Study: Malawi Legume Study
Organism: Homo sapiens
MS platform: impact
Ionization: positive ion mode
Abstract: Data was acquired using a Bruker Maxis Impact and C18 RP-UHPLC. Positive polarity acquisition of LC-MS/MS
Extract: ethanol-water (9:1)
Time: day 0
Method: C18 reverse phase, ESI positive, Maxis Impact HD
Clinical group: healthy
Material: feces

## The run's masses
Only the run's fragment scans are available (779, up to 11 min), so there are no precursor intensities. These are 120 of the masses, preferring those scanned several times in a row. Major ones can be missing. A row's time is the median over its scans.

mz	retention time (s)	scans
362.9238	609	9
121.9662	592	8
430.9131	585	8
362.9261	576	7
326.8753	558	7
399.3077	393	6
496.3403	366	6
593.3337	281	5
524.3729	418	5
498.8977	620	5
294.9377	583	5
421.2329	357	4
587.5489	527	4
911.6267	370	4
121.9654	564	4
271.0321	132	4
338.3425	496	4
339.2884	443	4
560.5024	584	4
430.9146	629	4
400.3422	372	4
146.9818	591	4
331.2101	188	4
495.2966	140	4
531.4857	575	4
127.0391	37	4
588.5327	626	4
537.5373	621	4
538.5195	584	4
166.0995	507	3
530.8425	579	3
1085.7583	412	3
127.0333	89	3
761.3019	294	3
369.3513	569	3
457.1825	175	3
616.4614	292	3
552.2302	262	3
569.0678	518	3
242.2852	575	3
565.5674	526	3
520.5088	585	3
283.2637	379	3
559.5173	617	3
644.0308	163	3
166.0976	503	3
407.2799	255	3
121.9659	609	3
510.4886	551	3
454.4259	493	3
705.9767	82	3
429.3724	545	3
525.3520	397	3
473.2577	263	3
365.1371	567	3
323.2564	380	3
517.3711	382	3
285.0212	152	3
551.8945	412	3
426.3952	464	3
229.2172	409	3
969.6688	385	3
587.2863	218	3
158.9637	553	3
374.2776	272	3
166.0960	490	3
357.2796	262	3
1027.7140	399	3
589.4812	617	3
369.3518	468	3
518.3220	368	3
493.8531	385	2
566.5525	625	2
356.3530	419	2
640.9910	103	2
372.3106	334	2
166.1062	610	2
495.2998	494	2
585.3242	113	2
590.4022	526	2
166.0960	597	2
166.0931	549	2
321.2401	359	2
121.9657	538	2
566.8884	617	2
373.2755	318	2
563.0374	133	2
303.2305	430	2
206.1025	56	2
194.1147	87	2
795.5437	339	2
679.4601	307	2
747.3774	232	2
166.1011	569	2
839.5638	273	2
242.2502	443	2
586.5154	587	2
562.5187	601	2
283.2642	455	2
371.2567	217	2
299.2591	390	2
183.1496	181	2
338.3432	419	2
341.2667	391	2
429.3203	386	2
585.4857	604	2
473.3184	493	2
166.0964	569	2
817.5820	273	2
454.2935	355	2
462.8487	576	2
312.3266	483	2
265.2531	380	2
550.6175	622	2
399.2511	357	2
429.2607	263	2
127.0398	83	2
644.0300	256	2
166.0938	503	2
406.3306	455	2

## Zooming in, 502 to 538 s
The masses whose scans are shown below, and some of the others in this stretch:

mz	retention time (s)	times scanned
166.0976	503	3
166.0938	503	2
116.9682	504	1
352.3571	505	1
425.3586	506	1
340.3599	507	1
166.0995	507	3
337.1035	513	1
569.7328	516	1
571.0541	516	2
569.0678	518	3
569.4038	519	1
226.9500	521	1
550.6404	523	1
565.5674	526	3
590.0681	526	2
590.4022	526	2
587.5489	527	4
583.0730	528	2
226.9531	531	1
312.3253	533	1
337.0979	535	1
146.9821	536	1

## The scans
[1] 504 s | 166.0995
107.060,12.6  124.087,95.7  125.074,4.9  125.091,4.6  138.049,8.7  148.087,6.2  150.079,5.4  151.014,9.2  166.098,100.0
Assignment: Likely formula C8H11N3O ([M+H]+, ion C8H12N3O+).
Peak formulas, by exact mass:
  166.098: C8H12N3O+ precursor
  148.087: C8H10N3+ (H2O lost)
  124.087: C6H10N3+ (C2H2O lost)
  107.060: C6H7N2+ (C2H5NO lost)

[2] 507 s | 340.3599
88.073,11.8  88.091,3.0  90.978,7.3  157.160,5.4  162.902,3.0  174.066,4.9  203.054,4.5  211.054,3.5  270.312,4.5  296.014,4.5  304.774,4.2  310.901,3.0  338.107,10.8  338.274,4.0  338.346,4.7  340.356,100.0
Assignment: Tentative composition C22H46NO+. This scan alone may not settle the call.

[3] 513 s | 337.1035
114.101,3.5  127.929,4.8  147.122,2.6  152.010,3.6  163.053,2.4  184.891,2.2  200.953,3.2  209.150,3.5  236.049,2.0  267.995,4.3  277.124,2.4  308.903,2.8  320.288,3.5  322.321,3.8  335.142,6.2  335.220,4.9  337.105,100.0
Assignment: Tentative composition C18H18NaO5+. This scan alone may not settle the call.

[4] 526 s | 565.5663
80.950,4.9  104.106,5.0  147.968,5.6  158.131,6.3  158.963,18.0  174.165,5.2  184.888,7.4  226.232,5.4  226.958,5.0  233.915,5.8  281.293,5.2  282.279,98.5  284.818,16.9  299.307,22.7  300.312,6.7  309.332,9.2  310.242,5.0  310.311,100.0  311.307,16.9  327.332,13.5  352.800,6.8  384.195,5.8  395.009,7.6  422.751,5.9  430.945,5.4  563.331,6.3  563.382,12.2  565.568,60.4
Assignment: Tentative composition C36H73N2O2+.
Ranked candidates for C36H72N2O2 [M+H]+:
  32% N-[2-(hexadecanoylamino)ethyl]octadecanamide, CCCCCCCCCCCCCCCCCC(=O)NCCNC(=O)CCCCCCCCCCCCCCC
  16% N-[4-(hexadecanoylamino)butyl]hexadecanamide, CCCCCCCCCCCCCCCC(=O)NCCCCNC(=O)CCCCCCCCCCCCCCC
  52% something else
Peak formulas, by exact mass:
  565.568: C36H73N2O2+ precursor
  311.307: C19H39N2O+
  310.311: C20H40NO+
  299.307: C18H39N2O+
  282.279: C18H36NO+
  281.293: C18H37N2+
  104.106: C5H14NO+

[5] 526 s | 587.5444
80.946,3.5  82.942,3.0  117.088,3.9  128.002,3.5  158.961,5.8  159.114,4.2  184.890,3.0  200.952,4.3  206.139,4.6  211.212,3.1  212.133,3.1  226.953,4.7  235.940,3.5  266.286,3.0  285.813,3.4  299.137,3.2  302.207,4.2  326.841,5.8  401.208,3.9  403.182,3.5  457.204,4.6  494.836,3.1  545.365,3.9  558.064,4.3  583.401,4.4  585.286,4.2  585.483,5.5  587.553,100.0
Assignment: Tentative composition C36H72N2NaO2+. Another ion of the same compound would help confirm this.

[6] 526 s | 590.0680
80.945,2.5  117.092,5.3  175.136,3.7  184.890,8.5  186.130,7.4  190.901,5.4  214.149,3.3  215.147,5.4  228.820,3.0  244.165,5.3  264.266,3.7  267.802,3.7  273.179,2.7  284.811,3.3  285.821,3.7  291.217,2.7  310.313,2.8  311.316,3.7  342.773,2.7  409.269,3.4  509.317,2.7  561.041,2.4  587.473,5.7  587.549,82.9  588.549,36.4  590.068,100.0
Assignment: Likely inorganic or metal-containing ion.

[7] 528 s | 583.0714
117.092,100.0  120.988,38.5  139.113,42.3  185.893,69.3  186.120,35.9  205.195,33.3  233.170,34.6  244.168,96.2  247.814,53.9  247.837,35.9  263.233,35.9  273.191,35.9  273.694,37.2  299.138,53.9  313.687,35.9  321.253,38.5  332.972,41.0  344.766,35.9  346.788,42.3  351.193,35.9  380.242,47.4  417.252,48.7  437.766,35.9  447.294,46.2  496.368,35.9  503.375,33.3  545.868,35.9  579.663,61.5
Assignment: Likely inorganic or metal-containing ion. This scan alone may not settle the call.

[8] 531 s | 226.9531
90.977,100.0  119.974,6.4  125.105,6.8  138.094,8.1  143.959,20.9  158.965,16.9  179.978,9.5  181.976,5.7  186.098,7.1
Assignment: Likely salt cluster ion.

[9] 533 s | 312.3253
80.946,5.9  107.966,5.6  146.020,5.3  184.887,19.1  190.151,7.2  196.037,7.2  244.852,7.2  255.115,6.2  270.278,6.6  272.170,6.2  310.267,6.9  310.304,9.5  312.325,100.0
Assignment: Tentative composition C20H42NO+. This scan alone may not settle the call.

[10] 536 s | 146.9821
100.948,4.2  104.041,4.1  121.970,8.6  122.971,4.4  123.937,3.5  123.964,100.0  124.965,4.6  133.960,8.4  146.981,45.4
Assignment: Likely inorganic or metal-containing ion.

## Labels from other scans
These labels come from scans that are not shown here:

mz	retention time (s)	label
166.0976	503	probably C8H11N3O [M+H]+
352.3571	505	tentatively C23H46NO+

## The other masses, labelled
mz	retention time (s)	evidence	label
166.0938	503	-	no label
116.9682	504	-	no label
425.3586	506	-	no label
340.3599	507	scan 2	tentatively C22H46NO+
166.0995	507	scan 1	probably C8H11N3O [M+H]+
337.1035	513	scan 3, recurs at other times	tentatively C18H18NaO5+ (perhaps background, or a peak's tail)
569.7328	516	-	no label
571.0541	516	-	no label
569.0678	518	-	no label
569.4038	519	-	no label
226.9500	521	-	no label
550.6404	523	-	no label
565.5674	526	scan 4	tentatively C36H73N2O2+
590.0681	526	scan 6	probably an inorganic or metal-containing ion
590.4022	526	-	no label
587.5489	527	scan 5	tentatively C36H72N2NaO2+
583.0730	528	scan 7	probably an inorganic or metal-containing ion
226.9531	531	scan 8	probably a salt cluster ion
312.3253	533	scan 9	tentatively C20H42NO+
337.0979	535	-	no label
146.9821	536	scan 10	probably an inorganic or metal-containing ion